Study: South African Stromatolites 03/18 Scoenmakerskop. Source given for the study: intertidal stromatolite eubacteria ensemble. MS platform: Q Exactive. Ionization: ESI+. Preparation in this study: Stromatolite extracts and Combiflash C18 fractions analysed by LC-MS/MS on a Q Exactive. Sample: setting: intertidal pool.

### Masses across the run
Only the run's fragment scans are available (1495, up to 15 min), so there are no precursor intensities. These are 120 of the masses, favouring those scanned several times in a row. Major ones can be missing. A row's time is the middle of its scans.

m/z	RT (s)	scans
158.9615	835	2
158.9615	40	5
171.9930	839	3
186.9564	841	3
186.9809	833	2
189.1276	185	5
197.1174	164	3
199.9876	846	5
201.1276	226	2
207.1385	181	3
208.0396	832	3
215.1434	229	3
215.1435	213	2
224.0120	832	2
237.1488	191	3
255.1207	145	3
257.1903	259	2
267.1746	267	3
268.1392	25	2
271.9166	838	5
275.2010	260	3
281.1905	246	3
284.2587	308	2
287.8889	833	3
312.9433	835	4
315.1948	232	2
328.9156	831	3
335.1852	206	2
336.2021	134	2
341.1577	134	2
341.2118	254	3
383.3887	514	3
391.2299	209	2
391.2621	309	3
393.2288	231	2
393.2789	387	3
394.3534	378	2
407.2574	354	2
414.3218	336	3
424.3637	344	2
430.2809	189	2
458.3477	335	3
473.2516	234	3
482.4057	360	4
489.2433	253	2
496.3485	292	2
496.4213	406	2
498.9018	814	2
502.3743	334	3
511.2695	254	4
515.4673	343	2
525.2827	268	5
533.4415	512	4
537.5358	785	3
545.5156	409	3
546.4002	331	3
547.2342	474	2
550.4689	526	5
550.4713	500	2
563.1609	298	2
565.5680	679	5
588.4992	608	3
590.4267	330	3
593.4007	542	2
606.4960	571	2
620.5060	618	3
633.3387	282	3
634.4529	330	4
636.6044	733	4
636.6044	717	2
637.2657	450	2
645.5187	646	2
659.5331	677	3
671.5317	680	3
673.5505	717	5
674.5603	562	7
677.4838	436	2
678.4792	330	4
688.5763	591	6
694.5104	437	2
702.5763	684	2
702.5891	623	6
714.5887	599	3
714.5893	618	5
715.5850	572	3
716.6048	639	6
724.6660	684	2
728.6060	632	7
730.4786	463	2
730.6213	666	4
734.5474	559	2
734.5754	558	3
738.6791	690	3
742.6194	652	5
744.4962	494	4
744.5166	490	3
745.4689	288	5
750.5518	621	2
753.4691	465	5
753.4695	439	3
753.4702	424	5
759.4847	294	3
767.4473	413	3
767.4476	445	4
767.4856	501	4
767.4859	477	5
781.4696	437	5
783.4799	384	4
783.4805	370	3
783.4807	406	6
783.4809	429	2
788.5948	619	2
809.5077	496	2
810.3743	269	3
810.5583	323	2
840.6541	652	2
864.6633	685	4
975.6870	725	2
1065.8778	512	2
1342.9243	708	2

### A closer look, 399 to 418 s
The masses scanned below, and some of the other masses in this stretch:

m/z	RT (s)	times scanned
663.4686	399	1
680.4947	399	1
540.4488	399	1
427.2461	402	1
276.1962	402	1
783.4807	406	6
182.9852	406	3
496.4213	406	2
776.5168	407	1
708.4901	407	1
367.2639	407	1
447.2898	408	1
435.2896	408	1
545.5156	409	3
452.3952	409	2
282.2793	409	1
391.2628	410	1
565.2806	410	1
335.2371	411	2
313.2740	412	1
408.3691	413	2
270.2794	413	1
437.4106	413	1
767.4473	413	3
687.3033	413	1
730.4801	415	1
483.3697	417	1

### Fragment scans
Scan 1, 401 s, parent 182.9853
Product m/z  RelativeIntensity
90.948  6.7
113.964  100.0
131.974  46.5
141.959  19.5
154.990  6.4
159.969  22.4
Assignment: Reads as inorganic or metal-containing ion.

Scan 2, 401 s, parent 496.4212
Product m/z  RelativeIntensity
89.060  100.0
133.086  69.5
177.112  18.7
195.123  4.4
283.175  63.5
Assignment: Ion C26H58NO7+, likely [M+NH4]+ of C26H54O7; structure open. Class: Organooxygen compounds.
Assigned peaks: 195.123 C8H19O5+; 283.175 C12H27O7+

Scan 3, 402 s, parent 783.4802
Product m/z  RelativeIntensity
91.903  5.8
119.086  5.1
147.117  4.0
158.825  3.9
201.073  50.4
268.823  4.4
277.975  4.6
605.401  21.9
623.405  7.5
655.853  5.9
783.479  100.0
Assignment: Tentatively COC1C(OC(C=CC(C)=CC=CC(C)=CC=CC(C)=CC=CC=C(C)C=CC=C(C)C=CC2=C(C)CC(O)CC2(C)C)C(C)(C)O)OC(CO)C(O)C1O or a related isomer (C47H68O8, [M+Na]+). Class: Prenol lipids.
Assigned peaks: 119.086 C9H11+; 147.117 C11H15+; 201.073 C7H14NaO5+; 605.401 C33H58NaO8+; 623.405 C40H56NaO4+; 783.479 precursor

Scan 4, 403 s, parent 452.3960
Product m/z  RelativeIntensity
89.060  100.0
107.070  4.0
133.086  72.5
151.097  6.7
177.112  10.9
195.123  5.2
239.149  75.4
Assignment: [M+NH4]+ of C24H50O6; probably CCCCCCCCCCCCCCOCCOCCOCCOCCOCCO or a near isomer. Class: Organooxygen compounds.
Assigned peaks: 107.070 C4H11O3+; 151.097 C6H15O4+; 195.123 C8H19O5+; 239.149 C10H23O6+

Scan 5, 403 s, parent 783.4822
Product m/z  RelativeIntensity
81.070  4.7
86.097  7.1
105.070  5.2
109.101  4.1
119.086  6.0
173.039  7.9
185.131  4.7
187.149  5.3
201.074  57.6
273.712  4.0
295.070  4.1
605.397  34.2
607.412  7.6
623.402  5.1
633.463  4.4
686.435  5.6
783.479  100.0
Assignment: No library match. No confident formula. Low-mass fragments fit 119.086 C9H11+, 109.101 C8H13+, 105.070 C8H9+, 86.097 C5H12N+, 81.070 C6H9+.

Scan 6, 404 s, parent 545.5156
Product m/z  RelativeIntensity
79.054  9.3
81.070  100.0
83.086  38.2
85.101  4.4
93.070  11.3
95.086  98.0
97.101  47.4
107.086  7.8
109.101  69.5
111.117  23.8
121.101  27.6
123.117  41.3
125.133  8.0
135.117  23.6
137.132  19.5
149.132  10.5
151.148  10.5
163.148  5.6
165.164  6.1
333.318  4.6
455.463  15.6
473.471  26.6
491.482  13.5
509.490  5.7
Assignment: Ion C33H69O5+, likely [M+H]+ of C33H68O5; structure open.
Assigned peaks: 79.054 C6H7+; 81.070 C6H9+; 83.086 C6H11+; 85.101 C6H13+; 93.070 C7H9+; 95.086 C7H11+; 97.101 C7H13+; 107.086 C8H11+; 109.101 C8H13+; 111.117 C8H15+; 121.101 C9H13+; 123.117 C9H15+; 125.133 C9H17+; 135.117 C10H15+; 137.132 C10H17+; 149.132 C11H17+; 151.148 C11H19+; 163.148 C12H19+; 165.164 C12H21+; 455.463 C33H59+; 473.471 C33H61O+; 491.482 C33H63O2+

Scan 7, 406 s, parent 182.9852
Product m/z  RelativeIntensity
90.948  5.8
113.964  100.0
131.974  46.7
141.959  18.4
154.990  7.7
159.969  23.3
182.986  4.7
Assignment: Reads as inorganic or metal-containing ion.

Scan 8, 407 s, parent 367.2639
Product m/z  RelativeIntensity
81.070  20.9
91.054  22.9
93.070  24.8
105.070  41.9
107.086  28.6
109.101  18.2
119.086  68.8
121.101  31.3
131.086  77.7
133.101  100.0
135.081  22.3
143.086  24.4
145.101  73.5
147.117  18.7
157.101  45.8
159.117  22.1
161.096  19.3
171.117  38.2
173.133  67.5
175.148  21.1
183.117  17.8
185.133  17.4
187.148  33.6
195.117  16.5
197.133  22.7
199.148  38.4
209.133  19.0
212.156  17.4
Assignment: Composition C25H35O2+; not identified further. Class: Prenol lipids.
Candidates, with the chance of each: CC(C=O)=CC=CC=C(C)C=CC=C(C)C=CC1C(C)=CC(O)CC1(C)C as [M+H]+, p=0.19; CC(C=O)=CC=CC=C(C)C=CC=C(C)C=CC1(O)C(C)(C)CCCC1(C)O as [M+H-H2O]+, p=0.08; not listed, p=0.73
Assigned peaks: 81.070 C6H9+; 91.054 C7H7+; 93.070 C7H9+; 105.070 C8H9+; 107.086 C8H11+; 109.101 C8H13+; 119.086 C9H11+; 121.101 C9H13+; 131.086 C10H11+; 133.101 C10H13+; 135.081 C9H11O+; 143.086 C11H11+; 145.101 C11H13+; 147.117 C11H15+; 157.101 C12H13+; 159.117 C12H15+; 161.096 C11H13O+; 171.117 C13H15+; 173.133 C13H17+; 175.148 C13H19+; 183.117 C14H15+; 185.133 C14H17+; 187.148 C14H19+; 195.117 C15H15+; 197.133 C15H17+; 199.148 C15H19+; 209.133 C16H17+; 212.156 C16H20+•

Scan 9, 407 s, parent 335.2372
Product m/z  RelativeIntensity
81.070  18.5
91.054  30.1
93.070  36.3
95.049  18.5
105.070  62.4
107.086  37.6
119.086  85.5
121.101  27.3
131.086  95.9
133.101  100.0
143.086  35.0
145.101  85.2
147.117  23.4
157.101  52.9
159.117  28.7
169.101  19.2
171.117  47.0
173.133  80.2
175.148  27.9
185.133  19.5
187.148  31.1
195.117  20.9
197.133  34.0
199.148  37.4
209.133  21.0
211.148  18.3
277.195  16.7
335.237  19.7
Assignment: Ion formula probably C24H31O+.
Assigned peaks: 81.070 C6H9+; 91.054 C7H7+; 93.070 C7H9+; 95.049 C6H7O+; 105.070 C8H9+; 107.086 C8H11+; 119.086 C9H11+; 121.101 C9H13+; 131.086 C10H11+; 133.101 C10H13+; 143.086 C11H11+; 145.101 C11H13+; 147.117 C11H15+; 157.101 C12H13+; 159.117 C12H15+; 169.101 C13H13+; 171.117 C13H15+; 173.133 C13H17+; 175.148 C13H19+; 185.133 C14H17+; 187.148 C14H19+; 195.117 C15H15+; 197.133 C15H17+; 199.148 C15H19+; 209.133 C16H17+; 211.148 C16H19+; 277.195 C21H25+; 335.237 precursor

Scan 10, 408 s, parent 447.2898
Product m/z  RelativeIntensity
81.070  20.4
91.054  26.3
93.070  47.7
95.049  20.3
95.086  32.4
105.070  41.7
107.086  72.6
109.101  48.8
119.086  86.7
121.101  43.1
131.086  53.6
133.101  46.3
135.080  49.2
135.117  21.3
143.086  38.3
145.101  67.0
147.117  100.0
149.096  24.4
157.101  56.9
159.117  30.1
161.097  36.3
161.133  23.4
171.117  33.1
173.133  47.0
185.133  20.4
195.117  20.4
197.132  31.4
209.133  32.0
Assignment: Ion formula probably C30H39O3+.
Assigned peaks: 81.070 C6H9+; 91.054 C7H7+; 93.070 C7H9+; 95.049 C6H7O+; 95.086 C7H11+; 105.070 C8H9+; 107.086 C8H11+; 109.101 C8H13+; 119.086 C9H11+; 121.101 C9H13+; 131.086 C10H11+; 133.101 C10H13+; 135.080 C9H11O+; 135.117 C10H15+; 143.086 C11H11+; 145.101 C11H13+; 147.117 C11H15+; 149.096 C10H13O+; 157.101 C12H13+; 159.117 C12H15+; 161.097 C11H13O+; 161.133 C12H17+; 171.117 C13H15+; 173.133 C13H17+; 185.133 C14H17+; 195.117 C15H15+; 197.132 C15H17+; 209.133 C16H17+

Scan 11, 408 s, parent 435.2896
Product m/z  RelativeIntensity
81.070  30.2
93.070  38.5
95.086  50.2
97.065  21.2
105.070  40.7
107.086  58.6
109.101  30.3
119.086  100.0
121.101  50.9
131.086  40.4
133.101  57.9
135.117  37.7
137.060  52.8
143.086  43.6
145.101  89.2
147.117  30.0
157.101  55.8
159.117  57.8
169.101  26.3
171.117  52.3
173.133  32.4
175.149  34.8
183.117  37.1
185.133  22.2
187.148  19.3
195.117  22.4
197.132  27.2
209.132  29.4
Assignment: Composition C29H39O3+; not identified further.
Assigned peaks: 81.070 C6H9+; 93.070 C7H9+; 95.086 C7H11+; 97.065 C6H9O+; 105.070 C8H9+; 107.086 C8H11+; 109.101 C8H13+; 119.086 C9H11+; 121.101 C9H13+; 131.086 C10H11+; 133.101 C10H13+; 135.117 C10H15+; 137.060 C8H9O2+; 143.086 C11H11+; 145.101 C11H13+; 147.117 C11H15+; 157.101 C12H13+; 159.117 C12H15+; 169.101 C13H13+; 171.117 C13H15+; 173.133 C13H17+; 175.149 C13H19+; 183.117 C14H15+; 185.133 C14H17+; 187.148 C14H19+; 195.117 C15H15+; 197.132 C15H17+; 209.132 C16H17+

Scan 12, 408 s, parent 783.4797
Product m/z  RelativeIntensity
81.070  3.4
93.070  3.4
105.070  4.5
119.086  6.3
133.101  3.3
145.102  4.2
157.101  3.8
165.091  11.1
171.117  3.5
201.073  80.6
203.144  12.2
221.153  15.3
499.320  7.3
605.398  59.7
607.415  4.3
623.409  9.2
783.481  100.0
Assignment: Ion C47H68NaO8+, likely [M+Na]+ of C47H68O8; structure open.
Assigned peaks: 81.070 C6H9+; 93.070 C7H9+; 105.070 C8H9+; 119.086 C9H11+; 133.101 C10H13+; 145.102 C11H13+; 157.101 C12H13+; 165.091 C10H13O2+; 171.117 C13H15+; 201.073 C7H14NaO5+; 203.144 C14H19O+; 221.153 C14H21O2+; 605.398 C40H54NaO3+; 607.415 C42H55O3+; 783.481 precursor

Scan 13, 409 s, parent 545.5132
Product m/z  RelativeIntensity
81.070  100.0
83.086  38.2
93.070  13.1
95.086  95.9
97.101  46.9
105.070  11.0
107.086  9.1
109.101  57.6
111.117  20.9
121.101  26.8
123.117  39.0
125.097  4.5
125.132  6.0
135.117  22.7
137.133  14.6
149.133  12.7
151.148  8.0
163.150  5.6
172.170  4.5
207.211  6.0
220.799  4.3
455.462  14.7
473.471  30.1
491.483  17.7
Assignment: Ion C33H69O5+, likely [M+H]+ of C33H68O5; structure open.
Assigned peaks: 81.070 C6H9+; 83.086 C6H11+; 93.070 C7H9+; 95.086 C7H11+; 97.101 C7H13+; 105.070 C8H9+; 107.086 C8H11+; 109.101 C8H13+; 111.117 C8H15+; 121.101 C9H13+; 123.117 C9H15+; 125.097 C8H13O+; 125.132 C9H17+; 135.117 C10H15+; 137.133 C10H17+; 149.133 C11H17+; 151.148 C11H19+; 207.211 C15H27+; 455.462 C33H59+; 473.471 C33H61O+; 491.483 C33H63O2+

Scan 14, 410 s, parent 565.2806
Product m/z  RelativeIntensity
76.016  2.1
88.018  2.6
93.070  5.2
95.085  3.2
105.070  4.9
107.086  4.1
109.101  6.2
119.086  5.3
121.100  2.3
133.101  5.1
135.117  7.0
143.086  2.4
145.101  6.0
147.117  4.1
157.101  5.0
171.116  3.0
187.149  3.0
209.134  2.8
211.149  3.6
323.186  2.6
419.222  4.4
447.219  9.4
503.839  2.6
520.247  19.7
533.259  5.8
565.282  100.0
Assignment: Ion formula probably C33H41O8+.
Assigned peaks: 93.070 C7H9+; 95.085 C7H11+; 105.070 C8H9+; 107.086 C8H11+; 109.101 C8H13+; 119.086 C9H11+; 133.101 C10H13+; 135.117 C10H15+; 143.086 C11H11+; 145.101 C11H13+; 147.117 C11H15+; 157.101 C12H13+; 171.116 C13H15+; 187.149 C14H19+; 211.149 C16H19+; 323.186 C18H27O5+; 419.222 C27H31O4+; 520.247 C31H36O7+•; 565.282 precursor

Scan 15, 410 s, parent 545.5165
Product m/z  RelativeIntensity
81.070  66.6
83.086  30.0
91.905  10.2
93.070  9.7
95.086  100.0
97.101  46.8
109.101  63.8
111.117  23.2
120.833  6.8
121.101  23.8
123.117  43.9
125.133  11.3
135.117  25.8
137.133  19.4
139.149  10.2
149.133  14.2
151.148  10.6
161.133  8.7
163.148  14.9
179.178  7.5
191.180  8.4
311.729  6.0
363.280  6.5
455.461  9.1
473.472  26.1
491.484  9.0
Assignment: Ion C33H69O5+, likely [M+H]+ of C33H68O5; structure open.
Assigned peaks: 81.070 C6H9+; 83.086 C6H11+; 93.070 C7H9+; 95.086 C7H11+; 97.101 C7H13+; 109.101 C8H13+; 111.117 C8H15+; 121.101 C9H13+; 123.117 C9H15+; 125.133 C9H17+; 135.117 C10H15+; 137.133 C10H17+; 139.149 C10H19+; 149.133 C11H17+; 151.148 C11H19+; 161.133 C12H17+; 163.148 C12H19+; 191.180 C14H23+; 455.461 C33H59+; 473.472 C33H61O+; 491.484 C33H63O2+

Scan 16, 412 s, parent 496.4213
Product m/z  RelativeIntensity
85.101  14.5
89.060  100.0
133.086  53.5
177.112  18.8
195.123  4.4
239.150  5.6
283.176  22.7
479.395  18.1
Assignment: Ion C26H58NO7+, likely [M+NH4]+ of C26H54O7; structure open. Class: Organooxygen compounds.
Assigned peaks: 85.101 C6H13+; 195.123 C8H19O5+; 283.176 C12H27O7+; 479.395 C26H55O7+

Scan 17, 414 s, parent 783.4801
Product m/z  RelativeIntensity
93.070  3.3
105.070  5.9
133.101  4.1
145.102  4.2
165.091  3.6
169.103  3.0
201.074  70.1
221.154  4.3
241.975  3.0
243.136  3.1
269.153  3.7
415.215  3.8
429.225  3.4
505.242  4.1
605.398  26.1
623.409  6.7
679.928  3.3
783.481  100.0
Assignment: Ion C47H68NaO8+, likely [M+Na]+ of C47H68O8; structure open. Class: Prenol lipids.
Assigned peaks: 93.070 C7H9+; 105.070 C8H9+; 133.101 C10H13+; 145.102 C11H13+; 165.091 C10H13O2+; 201.074 C7H14NaO5+; 221.154 C14H21O2+; 243.136 C14H20NaO2+; 429.225 C23H34NaO6+; 605.398 C40H54NaO3+; 783.481 precursor

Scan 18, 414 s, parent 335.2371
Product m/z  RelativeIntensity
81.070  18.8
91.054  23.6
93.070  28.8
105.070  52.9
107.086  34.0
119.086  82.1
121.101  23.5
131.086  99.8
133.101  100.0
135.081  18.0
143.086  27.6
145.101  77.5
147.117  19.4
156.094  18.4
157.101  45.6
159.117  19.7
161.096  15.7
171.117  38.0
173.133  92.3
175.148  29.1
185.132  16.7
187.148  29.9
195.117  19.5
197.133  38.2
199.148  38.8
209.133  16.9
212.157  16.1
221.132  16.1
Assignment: Ion formula probably C24H31O+.
Assigned peaks: 81.070 C6H9+; 91.054 C7H7+; 93.070 C7H9+; 105.070 C8H9+; 107.086 C8H11+; 119.086 C9H11+; 121.101 C9H13+; 131.086 C10H11+; 133.101 C10H13+; 135.081 C9H11O+; 143.086 C11H11+; 145.101 C11H13+; 147.117 C11H15+; 156.094 C12H12+•; 157.101 C12H13+; 159.117 C12H15+; 161.096 C11H13O+; 171.117 C13H15+; 173.133 C13H17+; 175.148 C13H19+; 185.132 C14H17+; 187.148 C14H19+; 195.117 C15H15+; 197.133 C15H17+; 199.148 C15H19+; 209.133 C16H17+; 212.157 C16H20+•; 221.132 C17H17+

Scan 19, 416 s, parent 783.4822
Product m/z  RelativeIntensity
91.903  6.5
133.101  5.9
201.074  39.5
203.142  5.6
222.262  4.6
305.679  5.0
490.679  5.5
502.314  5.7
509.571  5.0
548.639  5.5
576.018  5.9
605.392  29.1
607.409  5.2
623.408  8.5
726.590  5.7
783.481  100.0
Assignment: Ion formula probably C47H68NaO8+. This scan alone may not settle the call.

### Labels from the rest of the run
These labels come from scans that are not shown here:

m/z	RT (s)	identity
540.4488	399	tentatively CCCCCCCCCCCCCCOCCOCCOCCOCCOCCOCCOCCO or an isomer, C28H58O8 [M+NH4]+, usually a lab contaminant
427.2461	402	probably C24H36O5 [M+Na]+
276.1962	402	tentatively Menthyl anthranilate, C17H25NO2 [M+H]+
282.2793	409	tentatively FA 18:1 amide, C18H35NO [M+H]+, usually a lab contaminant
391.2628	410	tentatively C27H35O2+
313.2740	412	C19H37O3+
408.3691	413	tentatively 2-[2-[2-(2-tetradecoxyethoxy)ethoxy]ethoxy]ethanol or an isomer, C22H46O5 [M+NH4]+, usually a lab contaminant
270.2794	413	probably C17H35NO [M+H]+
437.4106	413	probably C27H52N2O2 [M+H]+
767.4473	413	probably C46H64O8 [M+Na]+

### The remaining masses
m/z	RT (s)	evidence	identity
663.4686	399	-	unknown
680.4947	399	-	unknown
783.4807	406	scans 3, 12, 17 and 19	tentatively COC1C(OC(C=CC(C)=CC=CC(C)=CC=CC(C)=CC=CC=C(C)C=CC=C(C)C=CC2=C(C)CC(O)CC2(C)C)C(C)(C)O)OC(CO)C(O)C1O or an isomer, C47H68O8 [M+Na]+
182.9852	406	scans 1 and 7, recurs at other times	probably an inorganic or metal-containing ion (perhaps background, or a peak's tail)
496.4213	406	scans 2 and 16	probably C26H54O7 [M+NH4]+, in a PEG-type series, so probably a contaminant
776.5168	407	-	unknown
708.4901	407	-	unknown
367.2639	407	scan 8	C25H35O2+
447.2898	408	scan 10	tentatively C30H39O3+
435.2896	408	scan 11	C29H39O3+
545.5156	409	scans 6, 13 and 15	probably C33H68O5 [M+H]+
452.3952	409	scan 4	likely CCCCCCCCCCCCCCOCCOCCOCCOCCOCCO or an isomer, C24H50O6 [M+NH4]+, usually a lab contaminant
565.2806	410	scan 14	tentatively C33H41O8+
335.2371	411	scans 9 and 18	tentatively C24H31O+
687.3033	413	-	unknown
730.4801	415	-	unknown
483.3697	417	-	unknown